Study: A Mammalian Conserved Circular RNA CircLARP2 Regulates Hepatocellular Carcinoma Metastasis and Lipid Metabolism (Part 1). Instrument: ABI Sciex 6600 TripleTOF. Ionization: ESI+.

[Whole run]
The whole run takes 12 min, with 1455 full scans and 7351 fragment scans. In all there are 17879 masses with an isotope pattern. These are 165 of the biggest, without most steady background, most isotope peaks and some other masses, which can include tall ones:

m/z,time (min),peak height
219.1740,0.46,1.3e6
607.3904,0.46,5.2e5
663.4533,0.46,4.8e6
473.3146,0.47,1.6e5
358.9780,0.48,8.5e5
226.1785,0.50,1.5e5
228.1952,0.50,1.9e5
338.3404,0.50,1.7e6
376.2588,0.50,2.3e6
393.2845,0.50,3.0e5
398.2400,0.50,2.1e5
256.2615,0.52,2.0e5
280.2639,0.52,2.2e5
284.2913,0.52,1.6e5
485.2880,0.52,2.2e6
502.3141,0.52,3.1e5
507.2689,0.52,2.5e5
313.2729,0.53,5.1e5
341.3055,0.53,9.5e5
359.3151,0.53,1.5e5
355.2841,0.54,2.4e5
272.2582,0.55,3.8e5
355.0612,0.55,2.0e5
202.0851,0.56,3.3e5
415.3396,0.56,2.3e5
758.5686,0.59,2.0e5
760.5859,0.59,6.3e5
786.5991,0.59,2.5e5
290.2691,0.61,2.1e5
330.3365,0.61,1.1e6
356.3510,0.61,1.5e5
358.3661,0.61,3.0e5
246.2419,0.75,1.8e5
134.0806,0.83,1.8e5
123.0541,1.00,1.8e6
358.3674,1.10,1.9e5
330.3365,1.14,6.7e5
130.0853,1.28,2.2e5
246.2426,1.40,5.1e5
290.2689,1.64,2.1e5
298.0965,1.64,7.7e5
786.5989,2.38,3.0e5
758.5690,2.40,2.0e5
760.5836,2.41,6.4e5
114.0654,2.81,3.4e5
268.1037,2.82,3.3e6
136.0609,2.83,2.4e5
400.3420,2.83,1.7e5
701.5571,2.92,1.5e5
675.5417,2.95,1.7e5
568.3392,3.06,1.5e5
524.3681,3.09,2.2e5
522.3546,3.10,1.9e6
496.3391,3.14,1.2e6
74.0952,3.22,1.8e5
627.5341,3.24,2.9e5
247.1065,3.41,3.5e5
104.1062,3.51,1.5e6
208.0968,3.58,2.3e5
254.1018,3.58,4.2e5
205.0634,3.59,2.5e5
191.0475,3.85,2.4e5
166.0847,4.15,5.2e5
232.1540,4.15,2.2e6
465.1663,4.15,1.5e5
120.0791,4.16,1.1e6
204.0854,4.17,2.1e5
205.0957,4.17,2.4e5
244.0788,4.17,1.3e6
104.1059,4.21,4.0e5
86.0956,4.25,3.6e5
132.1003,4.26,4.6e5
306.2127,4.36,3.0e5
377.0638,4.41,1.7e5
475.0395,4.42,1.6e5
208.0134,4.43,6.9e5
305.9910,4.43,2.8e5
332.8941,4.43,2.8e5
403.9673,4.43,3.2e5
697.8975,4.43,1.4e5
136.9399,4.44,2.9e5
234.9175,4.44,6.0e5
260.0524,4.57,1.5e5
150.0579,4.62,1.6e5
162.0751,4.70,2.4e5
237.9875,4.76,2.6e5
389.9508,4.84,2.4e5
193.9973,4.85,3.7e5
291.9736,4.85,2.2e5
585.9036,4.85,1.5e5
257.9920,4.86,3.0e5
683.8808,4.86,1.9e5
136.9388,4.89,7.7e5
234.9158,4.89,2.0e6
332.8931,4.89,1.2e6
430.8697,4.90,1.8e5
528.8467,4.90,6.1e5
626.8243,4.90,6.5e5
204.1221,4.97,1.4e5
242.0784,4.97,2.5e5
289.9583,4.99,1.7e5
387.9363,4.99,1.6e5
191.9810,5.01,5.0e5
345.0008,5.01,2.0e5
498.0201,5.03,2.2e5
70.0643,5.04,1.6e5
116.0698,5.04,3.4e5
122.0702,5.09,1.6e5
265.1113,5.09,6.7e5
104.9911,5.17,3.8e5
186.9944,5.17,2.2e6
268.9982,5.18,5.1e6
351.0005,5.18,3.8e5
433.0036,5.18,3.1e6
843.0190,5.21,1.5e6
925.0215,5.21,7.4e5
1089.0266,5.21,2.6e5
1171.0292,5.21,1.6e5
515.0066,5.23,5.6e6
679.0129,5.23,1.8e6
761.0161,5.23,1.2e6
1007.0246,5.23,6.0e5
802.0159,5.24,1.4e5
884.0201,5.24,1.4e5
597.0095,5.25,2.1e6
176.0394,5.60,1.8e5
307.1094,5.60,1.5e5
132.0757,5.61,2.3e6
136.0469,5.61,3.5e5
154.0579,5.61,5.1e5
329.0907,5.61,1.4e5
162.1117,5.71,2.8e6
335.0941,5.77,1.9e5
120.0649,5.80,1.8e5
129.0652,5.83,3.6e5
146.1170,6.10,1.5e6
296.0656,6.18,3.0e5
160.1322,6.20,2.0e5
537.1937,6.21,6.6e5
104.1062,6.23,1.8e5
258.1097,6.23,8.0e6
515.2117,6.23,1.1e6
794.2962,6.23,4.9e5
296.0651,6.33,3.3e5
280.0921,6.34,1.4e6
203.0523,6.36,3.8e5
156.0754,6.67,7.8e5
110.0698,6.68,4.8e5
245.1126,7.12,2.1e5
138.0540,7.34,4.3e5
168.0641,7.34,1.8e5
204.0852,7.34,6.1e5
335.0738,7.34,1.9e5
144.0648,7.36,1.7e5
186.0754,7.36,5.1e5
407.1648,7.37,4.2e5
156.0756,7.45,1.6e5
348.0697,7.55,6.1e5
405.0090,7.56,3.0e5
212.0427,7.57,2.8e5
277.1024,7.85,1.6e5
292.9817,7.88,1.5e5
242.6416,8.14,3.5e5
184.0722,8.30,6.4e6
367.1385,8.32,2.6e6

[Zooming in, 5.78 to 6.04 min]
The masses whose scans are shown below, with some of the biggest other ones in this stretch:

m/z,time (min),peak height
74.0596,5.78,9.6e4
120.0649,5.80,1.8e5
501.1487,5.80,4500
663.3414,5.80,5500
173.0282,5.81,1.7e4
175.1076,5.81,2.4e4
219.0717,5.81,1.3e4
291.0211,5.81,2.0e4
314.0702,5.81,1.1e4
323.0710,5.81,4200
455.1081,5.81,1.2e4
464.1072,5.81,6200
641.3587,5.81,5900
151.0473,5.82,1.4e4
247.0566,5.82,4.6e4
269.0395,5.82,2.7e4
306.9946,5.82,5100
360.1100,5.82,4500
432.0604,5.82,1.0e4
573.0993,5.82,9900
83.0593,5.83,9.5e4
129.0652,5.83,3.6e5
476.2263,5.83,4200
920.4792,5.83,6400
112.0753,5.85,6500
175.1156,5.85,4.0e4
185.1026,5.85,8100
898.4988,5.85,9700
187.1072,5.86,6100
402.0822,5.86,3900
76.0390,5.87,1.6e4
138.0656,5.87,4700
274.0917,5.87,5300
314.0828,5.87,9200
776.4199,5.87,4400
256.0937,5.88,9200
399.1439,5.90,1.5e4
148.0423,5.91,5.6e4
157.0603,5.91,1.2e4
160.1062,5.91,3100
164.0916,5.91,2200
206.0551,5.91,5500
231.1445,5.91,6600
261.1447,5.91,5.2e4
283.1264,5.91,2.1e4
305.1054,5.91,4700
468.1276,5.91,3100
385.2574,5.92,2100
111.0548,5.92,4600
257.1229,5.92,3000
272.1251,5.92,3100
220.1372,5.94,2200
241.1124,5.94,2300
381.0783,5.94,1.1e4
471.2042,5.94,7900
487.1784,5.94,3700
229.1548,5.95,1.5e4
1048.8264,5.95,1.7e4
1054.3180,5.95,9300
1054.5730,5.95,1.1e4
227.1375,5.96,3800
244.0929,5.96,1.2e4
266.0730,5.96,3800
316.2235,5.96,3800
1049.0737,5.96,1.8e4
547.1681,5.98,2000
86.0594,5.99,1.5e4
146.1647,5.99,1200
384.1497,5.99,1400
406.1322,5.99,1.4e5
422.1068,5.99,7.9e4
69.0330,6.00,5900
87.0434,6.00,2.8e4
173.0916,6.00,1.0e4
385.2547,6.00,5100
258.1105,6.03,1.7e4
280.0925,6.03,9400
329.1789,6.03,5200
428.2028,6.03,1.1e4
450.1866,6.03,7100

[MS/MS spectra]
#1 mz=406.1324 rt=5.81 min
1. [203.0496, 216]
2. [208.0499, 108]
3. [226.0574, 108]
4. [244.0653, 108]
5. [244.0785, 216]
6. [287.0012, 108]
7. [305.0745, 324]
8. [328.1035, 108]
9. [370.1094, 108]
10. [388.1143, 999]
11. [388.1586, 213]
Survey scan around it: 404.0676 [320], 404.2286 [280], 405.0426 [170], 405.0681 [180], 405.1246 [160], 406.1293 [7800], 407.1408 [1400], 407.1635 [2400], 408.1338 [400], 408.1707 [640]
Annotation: Tentative composition C14H25NNaO11+.

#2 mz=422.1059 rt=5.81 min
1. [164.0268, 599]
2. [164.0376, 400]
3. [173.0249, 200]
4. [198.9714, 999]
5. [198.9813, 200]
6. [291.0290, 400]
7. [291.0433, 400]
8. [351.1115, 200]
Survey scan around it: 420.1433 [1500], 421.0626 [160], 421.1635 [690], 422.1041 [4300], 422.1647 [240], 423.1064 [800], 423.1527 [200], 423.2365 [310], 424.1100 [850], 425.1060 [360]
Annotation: Elutes with scan 1, and together they fit one molecule, C14H25NO11, as [M+Na]+ there and [M+K]+ here. Going by this scan only: No confident formula. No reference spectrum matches.

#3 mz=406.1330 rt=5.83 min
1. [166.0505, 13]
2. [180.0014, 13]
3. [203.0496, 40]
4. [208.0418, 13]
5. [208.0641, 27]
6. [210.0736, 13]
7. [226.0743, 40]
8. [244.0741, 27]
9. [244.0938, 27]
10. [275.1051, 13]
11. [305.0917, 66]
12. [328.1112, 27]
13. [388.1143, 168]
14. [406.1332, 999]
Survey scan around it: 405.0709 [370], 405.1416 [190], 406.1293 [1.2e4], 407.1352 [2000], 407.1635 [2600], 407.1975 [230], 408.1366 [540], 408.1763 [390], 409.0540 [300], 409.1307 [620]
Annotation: Tentative composition C14H25NNaO11+.

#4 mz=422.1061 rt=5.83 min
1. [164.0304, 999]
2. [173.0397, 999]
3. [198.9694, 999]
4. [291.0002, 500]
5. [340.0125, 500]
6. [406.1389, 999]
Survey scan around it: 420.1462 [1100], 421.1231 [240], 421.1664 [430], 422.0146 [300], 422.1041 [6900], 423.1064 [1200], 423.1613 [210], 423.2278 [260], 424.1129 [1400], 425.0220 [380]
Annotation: Appears at about the same time as scan 1, and together they fit one molecule, C14H25NO11, as [M+Na]+ there and [M+K]+ here. [M+K]+ of C14H25NO11; a weak lead is Glycan Lacto-N-biose, CC(=O)NC1C(O)OC(CO)C(O)C1OC1OC(CO)C(O)C(O)C1O or something close to it. This ion alone may not settle the call.

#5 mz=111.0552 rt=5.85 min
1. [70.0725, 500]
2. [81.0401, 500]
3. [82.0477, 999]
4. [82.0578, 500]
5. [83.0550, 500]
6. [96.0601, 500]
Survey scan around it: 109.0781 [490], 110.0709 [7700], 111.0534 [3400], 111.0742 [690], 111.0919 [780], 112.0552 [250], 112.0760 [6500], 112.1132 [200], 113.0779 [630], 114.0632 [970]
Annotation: Tentative composition C5H7N2O+. May be an in-source fragment. Some main peaks are unassigned, so the spectrum may be mixed.

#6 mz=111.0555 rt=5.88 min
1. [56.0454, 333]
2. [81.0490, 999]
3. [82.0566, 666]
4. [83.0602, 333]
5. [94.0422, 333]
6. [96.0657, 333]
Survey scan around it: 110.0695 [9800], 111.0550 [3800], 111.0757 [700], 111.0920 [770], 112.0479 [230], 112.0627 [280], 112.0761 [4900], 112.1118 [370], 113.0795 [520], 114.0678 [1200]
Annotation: Tentative composition C5H7N2O+. May be an in-source fragment. Some main peaks are unassigned, so the spectrum may be mixed.

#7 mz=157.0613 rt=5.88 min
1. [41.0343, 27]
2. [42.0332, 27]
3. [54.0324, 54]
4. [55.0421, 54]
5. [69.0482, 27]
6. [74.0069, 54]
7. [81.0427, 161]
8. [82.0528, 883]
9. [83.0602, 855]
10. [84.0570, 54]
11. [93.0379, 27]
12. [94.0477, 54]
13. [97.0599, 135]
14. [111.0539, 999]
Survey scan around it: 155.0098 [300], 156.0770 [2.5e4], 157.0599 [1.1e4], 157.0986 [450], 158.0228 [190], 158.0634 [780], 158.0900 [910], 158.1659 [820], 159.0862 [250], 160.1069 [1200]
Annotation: [M+H]+ of C6H8N2O3, probably O=C(O)C(O)Cc1c[nH]cn1.
Peak assignments:
  54.0324: C3H4N+
  83.0602: C4H7N2+ (piece *Cc1c[nH]cn1)
  111.0539: C5H7N2O+ (loss of CH2O2)
Ranked candidates for C6H8N2O3 [M+H]+:
  O=C(O)C(O)Cc1c[nH]cn1 0.80
  not listed 0.20

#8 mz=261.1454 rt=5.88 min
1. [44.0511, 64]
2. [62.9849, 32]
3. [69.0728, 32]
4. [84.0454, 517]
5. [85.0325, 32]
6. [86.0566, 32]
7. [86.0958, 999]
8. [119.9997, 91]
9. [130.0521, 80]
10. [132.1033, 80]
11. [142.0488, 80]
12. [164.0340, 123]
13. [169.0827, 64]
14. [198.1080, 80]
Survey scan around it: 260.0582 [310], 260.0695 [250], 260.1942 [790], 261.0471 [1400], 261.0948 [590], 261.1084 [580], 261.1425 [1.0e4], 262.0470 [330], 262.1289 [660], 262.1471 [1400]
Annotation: Likely gamma-Glutamylleucine, CC(C)CC(NC(=O)CCC(N)C(=O)O)C(=O)O or a close isomer (C11H20N2O5, [M+H]+). Likely class: Carboxylic acids and derivatives.
Peak assignments:
  84.0454: C4H6NO+
  86.0958: C5H12N+
  142.0488: C6H8NO3+
  169.0827: C4H13N2O5+ (loss of C7H8)
Ranked candidates for C11H20N2O5 [M+H]+:
  gamma-Glutamylleucine, CC(C)CC(NC(=O)CCC(N)C(=O)O)C(=O)O 0.46
  gamma-Glu-Ile, CCC(C)C(NC(=O)CCC(N)C(=O)O)C(=O)O 0.05
  CC(C)CC(NC(CCC(N)=O)C(=O)O)C(=O)O 0.04
  Glu-Leu, CC(C)CC(NC(=O)C(N)CCC(=O)O)C(=O)O 0.03
  not listed 0.42

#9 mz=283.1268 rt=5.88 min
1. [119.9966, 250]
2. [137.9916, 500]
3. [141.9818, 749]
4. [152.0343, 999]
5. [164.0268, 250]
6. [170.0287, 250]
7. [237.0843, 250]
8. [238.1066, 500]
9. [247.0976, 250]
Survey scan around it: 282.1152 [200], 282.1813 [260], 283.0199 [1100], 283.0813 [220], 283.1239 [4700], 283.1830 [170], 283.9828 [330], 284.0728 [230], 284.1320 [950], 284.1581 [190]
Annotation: Comes out with scan 8, and the two masses fit one molecule, C11H20N2O5, as [M+H]+ there and [M+Na]+ here. Likely gamma-Glutamylleucine, CC(C)CC(NC(=O)CCC(N)C(=O)O)C(=O)O or a close isomer (C11H20N2O5, [M+Na]+). This ion alone may not settle the call.
Peak assignments:
  152.0343: C7H6NO3+
  237.0843: C9H14N2NaO4+ (loss of C2H6O)
  238.1066: C10H17NNaO4+ (loss of CH3NO)

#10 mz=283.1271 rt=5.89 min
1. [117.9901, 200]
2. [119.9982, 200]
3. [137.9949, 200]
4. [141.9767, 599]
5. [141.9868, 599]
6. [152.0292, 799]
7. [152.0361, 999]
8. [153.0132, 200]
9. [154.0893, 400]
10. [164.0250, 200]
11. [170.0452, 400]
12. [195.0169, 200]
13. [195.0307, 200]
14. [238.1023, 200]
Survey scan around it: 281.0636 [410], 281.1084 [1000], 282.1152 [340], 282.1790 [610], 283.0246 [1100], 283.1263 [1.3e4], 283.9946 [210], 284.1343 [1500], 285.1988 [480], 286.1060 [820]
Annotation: Elutes with scan 8, and together they fit one molecule, C11H20N2O5, as [M+H]+ there and [M+Na]+ here. The ion is then C11H20N2NaO5+.

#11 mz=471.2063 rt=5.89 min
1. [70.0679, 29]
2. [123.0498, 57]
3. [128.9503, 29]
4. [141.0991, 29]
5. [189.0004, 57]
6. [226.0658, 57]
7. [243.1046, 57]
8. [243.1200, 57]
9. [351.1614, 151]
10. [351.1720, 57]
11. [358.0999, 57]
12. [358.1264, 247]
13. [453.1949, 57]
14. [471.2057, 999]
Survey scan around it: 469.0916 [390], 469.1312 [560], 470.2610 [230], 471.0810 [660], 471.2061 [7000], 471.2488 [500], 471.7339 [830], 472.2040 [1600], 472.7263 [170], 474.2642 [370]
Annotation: Mass differences fit H2O to 453.1949. Candidate ion formulas, none certain: C24H31N4O4S+, score 0.16. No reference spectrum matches.

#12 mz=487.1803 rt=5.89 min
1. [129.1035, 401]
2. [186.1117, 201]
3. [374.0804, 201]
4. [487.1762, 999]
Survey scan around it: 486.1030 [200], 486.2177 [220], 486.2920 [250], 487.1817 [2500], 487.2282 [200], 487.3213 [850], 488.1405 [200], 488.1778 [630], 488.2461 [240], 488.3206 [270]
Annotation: Tentative composition C14H37N2O12P2+. This ion alone may not settle the call.

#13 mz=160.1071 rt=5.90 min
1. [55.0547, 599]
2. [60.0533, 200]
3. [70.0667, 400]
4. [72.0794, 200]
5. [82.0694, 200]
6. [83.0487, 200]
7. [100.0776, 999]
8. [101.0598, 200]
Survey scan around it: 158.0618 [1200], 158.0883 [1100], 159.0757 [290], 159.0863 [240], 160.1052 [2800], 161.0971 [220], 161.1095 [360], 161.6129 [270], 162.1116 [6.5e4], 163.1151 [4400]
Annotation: Fragments with one fitting formula: 72.0794 C4H10N+, 55.0547 C4H7+. No confident formula. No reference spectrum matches.

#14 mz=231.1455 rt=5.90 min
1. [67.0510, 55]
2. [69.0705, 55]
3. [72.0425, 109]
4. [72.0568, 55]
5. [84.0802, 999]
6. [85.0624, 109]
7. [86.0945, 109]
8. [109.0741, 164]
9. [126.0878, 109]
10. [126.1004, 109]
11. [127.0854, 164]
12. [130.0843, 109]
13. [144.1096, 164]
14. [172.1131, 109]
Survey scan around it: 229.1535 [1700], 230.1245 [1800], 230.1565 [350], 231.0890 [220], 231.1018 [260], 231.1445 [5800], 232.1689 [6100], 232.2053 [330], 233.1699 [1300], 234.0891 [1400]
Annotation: Tentative composition C9H19N4O3+. This spectrum alone may not be enough to confirm it.
Peak assignments:
  69.0705: C5H9+
  84.0802: C5H10N+
  127.0854: C6H11N2O+
Ranked candidates for C9H18N4O3 [M+H]+:
  2-acetamido-6-(diaminomethylideneamino)hexanoic acid, CC(=O)NC(CCCCN=C(N)N)C(=O)O 0.33
  not listed 0.67

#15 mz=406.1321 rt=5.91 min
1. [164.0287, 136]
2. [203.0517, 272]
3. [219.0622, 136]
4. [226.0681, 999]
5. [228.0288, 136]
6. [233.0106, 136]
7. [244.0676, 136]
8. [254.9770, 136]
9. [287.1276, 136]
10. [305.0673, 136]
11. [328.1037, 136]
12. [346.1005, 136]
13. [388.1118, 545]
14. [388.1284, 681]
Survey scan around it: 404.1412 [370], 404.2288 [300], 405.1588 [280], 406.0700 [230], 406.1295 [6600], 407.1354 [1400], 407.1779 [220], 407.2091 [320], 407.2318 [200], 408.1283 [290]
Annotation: Comes out with scan 4, and the two masses fit one molecule, C14H25NO11, as [M+K]+ there and [M+Na]+ here. From this scan alone: Mass differences fit C6H12O6 to 226.0681, C8H13NO5 to 203.0517. No confident formula. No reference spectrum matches.

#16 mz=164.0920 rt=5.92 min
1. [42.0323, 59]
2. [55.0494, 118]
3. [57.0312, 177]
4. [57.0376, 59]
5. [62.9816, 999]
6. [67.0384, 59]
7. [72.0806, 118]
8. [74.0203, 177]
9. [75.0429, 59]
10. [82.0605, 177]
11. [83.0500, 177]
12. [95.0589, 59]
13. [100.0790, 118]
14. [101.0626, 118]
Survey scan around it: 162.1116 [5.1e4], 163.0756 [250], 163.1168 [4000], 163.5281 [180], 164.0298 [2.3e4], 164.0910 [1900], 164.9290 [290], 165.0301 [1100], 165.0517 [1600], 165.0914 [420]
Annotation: Fragments with one fitting formula: 75.0429 C3H7O2+, 72.0806 C4H10N+, 42.0323 C2H4N+. No confident formula. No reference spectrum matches. The spectrum may be mixed.

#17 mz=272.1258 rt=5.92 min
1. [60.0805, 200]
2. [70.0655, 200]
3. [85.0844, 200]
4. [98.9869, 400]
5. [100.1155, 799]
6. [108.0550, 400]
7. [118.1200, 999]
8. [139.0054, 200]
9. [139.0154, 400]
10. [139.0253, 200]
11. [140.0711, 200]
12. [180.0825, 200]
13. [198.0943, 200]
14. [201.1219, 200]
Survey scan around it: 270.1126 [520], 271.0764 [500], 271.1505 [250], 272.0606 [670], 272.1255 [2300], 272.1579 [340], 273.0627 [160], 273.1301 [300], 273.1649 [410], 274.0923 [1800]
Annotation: Tentative composition C9H23NO6P+. A better scan would help confirm this. Some main peaks are unassigned, so the spectrum may be mixed.

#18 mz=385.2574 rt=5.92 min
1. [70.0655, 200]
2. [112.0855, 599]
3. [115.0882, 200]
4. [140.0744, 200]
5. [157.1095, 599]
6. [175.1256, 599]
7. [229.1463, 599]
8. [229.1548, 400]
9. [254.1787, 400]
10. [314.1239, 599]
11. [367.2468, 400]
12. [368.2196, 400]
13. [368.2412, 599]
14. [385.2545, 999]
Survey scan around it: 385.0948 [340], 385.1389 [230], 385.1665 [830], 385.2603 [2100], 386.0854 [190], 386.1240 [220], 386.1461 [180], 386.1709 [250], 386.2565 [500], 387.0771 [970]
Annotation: Tentative composition C17H33N6O4+. A better scan would help confirm this.

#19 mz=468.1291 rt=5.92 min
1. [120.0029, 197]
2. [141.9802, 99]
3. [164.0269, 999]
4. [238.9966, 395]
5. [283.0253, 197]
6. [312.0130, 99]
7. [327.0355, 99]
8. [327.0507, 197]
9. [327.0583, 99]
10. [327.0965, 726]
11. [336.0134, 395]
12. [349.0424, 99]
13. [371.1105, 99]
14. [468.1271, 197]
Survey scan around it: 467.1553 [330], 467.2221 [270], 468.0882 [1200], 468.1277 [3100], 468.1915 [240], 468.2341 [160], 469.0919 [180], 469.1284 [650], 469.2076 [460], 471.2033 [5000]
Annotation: Candidate ion formulas, none certain: C16H28N3O9P2+, score 0.26. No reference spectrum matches.

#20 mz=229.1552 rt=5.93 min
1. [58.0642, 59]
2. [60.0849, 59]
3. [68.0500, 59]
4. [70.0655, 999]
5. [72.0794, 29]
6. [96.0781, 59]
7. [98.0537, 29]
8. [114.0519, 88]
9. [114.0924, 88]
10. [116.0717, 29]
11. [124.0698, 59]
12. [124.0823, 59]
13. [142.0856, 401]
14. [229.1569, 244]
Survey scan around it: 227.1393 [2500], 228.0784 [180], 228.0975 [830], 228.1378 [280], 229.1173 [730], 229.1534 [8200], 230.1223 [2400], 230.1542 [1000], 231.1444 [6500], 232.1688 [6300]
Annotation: The ion is C11H21N2O3+. Likely class: Carboxylic acids and derivatives.
Peak assignments:
  58.0642: C3H8N+
  68.0500: C4H6N+
  70.0655: C4H8N+
  114.0924: C6H12NO+
  142.0856: C7H12NO2+ (loss of C4H9NO)
  229.1569: C11H21N2O3+ (precursor)

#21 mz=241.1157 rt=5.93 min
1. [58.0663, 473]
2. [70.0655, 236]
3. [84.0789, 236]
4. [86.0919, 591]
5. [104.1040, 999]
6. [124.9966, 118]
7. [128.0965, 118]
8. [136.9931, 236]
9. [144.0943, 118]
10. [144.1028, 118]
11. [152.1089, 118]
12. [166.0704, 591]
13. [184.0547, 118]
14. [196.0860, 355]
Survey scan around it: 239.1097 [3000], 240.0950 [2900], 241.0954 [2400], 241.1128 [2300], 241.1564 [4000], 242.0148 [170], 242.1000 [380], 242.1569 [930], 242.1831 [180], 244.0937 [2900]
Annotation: The ion is C9H18N2NaO4+. This ion alone may not settle the call. The spectrum may be mixed.

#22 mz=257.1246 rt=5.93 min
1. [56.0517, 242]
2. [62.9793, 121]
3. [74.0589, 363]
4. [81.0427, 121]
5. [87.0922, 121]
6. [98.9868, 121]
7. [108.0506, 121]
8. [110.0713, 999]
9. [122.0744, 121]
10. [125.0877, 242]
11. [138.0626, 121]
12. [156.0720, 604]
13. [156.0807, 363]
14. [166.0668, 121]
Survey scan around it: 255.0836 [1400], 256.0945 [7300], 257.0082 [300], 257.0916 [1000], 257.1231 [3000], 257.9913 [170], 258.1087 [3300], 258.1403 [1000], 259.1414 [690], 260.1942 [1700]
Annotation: Tentative composition C10H17N4O4+.

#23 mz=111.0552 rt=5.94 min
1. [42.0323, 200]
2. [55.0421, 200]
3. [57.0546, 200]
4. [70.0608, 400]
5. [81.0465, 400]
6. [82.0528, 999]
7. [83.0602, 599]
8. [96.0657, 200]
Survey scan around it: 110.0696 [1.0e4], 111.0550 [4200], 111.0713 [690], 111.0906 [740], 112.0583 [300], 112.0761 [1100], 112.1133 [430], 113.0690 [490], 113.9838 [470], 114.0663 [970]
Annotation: The ion is C5H7N2O+. Likely class: Azoles. May be an in-source fragment.
Peak assignments:
  42.0323: C2H4N+ (loss of C3H3NO)
  83.0602: C4H7N2+ (loss of CO)

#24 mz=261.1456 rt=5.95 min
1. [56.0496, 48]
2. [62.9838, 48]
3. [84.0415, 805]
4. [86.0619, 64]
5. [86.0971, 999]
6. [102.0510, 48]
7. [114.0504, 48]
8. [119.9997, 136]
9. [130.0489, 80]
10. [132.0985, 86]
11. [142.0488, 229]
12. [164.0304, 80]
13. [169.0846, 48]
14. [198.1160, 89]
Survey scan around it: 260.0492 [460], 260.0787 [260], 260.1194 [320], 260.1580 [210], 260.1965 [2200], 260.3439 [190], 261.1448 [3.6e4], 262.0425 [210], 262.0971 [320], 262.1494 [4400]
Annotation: Likely formula C11H20N2O5 ([M+H]+, ion C11H21N2O5+). A better scan would help confirm this.
Peak assignments:
  56.0496: C3H6N+
  86.0971: C5H12N+
  130.0489: C5H8NO3+
  142.0488: C6H8NO3+
  169.0846: C9H13O3+ (loss of C2H8N2O2)
Ranked candidates for C11H20N2O5 [M+H]+:
  gamma-Glutamylleucine, CC(C)CC(NC(=O)CCC(N)C(=O)O)C(=O)O 0.25
  gamma-Glu-Ile, CCC(C)C(NC(=O)CCC(N)C(=O)O)C(=O)O 0.12
  Glu-Leu, CC(C)CC(NC(=O)C(N)CCC(=O)O)C(=O)O 0.05
  not listed 0.58

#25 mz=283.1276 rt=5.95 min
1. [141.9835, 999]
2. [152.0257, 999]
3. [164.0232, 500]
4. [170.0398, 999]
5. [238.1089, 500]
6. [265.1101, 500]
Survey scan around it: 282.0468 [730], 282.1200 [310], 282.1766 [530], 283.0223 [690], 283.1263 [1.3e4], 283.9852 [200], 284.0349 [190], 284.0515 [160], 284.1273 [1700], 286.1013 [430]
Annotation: Appears at about the same time as scan 8, and the two masses fit one molecule, C11H20N2O5, as [M+H]+ there and [M+Na]+ here. So this ion is probably C11H20N2NaO5+.

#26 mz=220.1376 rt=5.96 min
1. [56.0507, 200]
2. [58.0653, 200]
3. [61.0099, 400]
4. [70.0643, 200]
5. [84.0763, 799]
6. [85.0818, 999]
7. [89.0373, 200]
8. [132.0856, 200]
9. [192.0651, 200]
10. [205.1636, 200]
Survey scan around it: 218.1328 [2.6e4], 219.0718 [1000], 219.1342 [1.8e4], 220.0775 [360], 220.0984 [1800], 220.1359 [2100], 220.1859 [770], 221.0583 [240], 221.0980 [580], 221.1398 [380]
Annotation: The ion is C9H19N2O4+. What was isolated is the M+1 isotope of that ion. The spectrum may be mixed.

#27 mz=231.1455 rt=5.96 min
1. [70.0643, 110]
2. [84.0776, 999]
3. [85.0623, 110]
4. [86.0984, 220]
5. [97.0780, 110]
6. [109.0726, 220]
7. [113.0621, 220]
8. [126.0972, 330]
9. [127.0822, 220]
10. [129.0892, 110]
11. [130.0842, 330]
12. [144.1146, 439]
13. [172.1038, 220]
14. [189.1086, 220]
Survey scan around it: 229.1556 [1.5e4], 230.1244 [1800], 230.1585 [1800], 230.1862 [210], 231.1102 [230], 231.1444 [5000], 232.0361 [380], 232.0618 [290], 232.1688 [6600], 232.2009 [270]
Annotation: The ion is C9H19N4O3+. A better scan would help confirm this.

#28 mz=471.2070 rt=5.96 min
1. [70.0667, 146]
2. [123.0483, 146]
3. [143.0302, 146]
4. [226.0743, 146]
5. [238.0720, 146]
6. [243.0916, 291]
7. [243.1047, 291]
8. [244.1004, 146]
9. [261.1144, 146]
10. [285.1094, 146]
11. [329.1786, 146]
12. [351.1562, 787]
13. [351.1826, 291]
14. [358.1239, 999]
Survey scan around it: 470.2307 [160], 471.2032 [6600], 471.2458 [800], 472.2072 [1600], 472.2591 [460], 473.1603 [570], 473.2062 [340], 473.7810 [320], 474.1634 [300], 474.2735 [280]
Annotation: Candidate ion formulas, none certain: C20H31N4O9+, score 0.19. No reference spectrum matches.

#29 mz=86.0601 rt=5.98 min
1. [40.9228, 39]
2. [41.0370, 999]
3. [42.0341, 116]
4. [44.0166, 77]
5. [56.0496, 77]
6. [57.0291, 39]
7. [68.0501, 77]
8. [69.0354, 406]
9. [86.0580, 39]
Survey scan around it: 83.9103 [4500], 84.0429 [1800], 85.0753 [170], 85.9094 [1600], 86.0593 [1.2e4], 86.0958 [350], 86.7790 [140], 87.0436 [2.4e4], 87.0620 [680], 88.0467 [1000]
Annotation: Likely formula C4H7NO ([M+H]+, ion C4H8NO+).
Peak assignments:
  41.0370: C3H5+ (loss of CH3NO)
  42.0341: C2H4N+ (loss of C2H4O)
  56.0496: C3H6N+ (loss of CH2O)
  68.0501: C4H6N+ (loss of H2O)

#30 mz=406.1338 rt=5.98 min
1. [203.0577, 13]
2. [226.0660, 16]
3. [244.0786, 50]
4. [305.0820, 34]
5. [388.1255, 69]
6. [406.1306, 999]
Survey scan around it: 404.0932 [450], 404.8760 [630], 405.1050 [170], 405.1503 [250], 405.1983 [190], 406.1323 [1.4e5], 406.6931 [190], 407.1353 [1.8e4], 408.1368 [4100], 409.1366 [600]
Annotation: Appears at about the same time as scan 4, and the two masses fit one molecule, C14H25NO11, as [M+K]+ there and [M+Na]+ here. Going by this scan only: Gal.beta.1-4GlcNAc, C14H25NO11, [M+Na]+, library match (level 2). SMILES CC(=O)NC1C(O)OC(CO)C(OC2OC(CO)C(O)C(O)C2O)C1O Stereochemistry is not determined.
Peak assignments:
  226.0660: C8H13NNaO5+
  244.0786: C8H15NNaO6+
  305.0820: C10H18NaO9+
  406.1306: C14H25NNaO11+ (precursor)

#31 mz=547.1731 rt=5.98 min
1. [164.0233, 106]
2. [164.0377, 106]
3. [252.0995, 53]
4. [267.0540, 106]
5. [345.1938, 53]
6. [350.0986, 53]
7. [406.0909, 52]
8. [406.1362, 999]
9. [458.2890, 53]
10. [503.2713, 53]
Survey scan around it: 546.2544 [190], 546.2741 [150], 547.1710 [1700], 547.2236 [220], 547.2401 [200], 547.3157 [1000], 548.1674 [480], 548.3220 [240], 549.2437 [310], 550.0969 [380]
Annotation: Candidate ion formulas, none certain: C26H31N2O9S+, score 0.10. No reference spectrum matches. The spectrum may be mixed.

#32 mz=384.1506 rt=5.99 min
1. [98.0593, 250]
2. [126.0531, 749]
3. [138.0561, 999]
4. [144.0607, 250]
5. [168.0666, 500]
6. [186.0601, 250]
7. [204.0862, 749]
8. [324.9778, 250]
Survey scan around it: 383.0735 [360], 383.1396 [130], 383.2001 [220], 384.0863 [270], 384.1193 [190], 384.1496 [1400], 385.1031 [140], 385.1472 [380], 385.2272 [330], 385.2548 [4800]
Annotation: Comes out with scan 30, and the two masses fit one molecule, C14H25NO11, as [M+Na]+ there and [M+H]+ here. Neutral formula C14H25NO11 ([M+H]+); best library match Gal.beta.1-4GlcNAc, SMILES CC(=O)NC1C(O)OC(CO)C(OC2OC(CO)C(O)C(O)C2O)C1O. Could also be Glycan Lacto-N-biose (CC(=O)NC1C(O)OC(CO)C(O)C1OC1OC(CO)C(O)C(O)C1O).
Peak assignments:
  138.0561: C7H8NO2+
  168.0666: C8H10NO3+
  204.0862: C8H14NO5+

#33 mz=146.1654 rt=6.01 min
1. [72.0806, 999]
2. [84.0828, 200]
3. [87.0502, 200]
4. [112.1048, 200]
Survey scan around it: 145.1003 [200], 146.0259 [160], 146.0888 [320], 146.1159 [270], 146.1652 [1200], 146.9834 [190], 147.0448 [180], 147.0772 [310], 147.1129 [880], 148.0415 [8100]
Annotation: Likely formula C7H19N3 ([M+H]+, ion C7H20N3+). Likely class: Organonitrogen compounds.
Peak assignments:
  72.0806: C4H10N+ (loss of C3H10N2)

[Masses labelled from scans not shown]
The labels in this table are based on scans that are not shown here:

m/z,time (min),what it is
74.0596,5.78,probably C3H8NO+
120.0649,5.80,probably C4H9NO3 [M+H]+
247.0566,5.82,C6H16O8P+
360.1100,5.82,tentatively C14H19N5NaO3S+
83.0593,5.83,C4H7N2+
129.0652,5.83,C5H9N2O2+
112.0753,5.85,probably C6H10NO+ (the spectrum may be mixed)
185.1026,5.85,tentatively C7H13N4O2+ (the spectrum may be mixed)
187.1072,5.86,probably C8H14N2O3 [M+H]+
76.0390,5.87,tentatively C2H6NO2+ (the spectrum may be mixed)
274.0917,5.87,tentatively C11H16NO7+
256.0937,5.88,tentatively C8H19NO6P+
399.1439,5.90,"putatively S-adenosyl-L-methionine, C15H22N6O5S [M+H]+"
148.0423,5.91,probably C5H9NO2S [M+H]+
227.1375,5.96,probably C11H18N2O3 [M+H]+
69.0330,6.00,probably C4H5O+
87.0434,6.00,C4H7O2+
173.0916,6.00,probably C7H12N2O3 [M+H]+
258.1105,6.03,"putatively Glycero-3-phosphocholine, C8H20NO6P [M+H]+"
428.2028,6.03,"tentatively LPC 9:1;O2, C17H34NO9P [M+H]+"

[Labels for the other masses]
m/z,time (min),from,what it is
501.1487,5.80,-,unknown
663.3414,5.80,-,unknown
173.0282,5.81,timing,probably [M+2Na-H]+ of the molecule that gives 129.0652 (C5H8N2O2)
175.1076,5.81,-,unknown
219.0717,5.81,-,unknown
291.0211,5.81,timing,probably [M+2Na-H]+ of the molecule that gives 247.0566 (C6H15O8P)
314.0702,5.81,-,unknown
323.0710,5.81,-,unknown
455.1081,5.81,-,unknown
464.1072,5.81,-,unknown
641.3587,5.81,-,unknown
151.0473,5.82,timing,probably [M+Na]+ of the molecule that gives 129.0652 (C5H8N2O2)
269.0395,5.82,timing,probably [M+Na]+ of the molecule that gives 247.0566 (C6H15O8P)
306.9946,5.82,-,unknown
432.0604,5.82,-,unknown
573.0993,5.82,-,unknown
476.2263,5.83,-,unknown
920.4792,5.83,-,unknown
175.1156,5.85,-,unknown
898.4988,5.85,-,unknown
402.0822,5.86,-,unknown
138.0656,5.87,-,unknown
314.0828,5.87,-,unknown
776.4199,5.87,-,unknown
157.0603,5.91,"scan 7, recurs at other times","likely O=C(O)C(O)Cc1c[nH]cn1, C6H8N2O3 [M+H]+ (perhaps background, or a peak's tail)"
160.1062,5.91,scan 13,unknown
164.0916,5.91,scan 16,unknown
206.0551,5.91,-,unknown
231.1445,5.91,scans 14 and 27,tentatively C9H19N4O3+
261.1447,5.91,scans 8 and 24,"likely gamma-Glutamylleucine or an isomer, C11H20N2O5 [M+H]+"
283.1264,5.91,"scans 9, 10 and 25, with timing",probably [M+Na]+ of the molecule that gives 261.1447 (likely gamma-Glutamylleucine or an isomer)
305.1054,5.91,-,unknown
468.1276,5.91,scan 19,unknown
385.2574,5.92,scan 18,tentatively C17H33N6O4+
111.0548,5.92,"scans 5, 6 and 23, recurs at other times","tentatively C5H7N2O+ (the spectrum may be mixed) (perhaps background, or a peak's tail)"
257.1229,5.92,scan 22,tentatively C10H17N4O4+
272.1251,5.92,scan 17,tentatively C9H23NO6P+ (the spectrum may be mixed)
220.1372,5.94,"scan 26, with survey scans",probably an isotope peak of 219.1338
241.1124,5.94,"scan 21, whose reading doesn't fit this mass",unknown
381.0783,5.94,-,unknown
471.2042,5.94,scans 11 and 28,unknown
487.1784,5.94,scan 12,tentatively C14H37N2O12P2+
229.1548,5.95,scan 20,C11H21N2O3+
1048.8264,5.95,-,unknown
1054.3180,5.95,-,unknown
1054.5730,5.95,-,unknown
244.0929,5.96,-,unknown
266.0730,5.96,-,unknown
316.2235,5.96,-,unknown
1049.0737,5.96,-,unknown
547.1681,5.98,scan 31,unknown
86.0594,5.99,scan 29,probably C4H7NO [M+H]+
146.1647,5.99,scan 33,probably C7H19N3 [M+H]+
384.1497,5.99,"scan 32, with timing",probably [M+H]+ of the molecule that gives 406.1322 (putatively Gal.beta.1-4GlcNAc or an isomer)
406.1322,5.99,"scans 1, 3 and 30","putatively Gal.beta.1-4GlcNAc or an isomer, C14H25NO11 [M+Na]+"
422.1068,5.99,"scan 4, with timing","tentatively Glycan Lacto-N-biose or an isomer, C14H25NO11 [M+K]+, though it may just be [M+K]+ of the molecule that gives 406.1322 (putatively Gal.beta.1-4GlcNAc or an isomer)"
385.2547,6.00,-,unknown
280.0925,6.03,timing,probably [M+Na]+ of the molecule that gives 258.1105 (putatively Glycero-3-phosphocholine)
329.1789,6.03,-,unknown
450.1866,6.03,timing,probably [M+Na]+ of the molecule that gives 428.2028 (tentatively LPC 9:1;O2)

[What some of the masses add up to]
- At 5.82 min, 3 masses probably come from one molecule, C6H15O8P: 247.0566 [M+H]+, 269.0395 [M+Na]+ and 291.0211 [M+2Na-H]+.
- At 5.83 min, 3 masses probably come from one molecule, C5H8N2O2: 129.0652 [M+H]+, 151.0473 [M+Na]+ and 173.0282 [M+2Na-H]+.
- At 5.91 min, 2 masses probably come from one molecule, likely gamma-Glutamylleucine or an isomer (C11H20N2O5): 261.1447 [M+H]+ and 283.1264 [M+Na]+.
- At 5.99 min, 2 masses probably come from one molecule, putatively Gal.beta.1-4GlcNAc or an isomer (C14H25NO11): 406.1322 [M+Na]+ and 384.1497 [M+H]+.
- At 6.03 min, 2 masses probably come from one molecule, putatively Glycero-3-phosphocholine (C8H20NO6P): 258.1105 [M+H]+ and 280.0925 [M+Na]+.
- At 6.03 min, 2 masses probably come from one molecule, tentatively LPC 9:1;O2 (C17H34NO9P): 428.2028 [M+H]+ and 450.1866 [M+Na]+.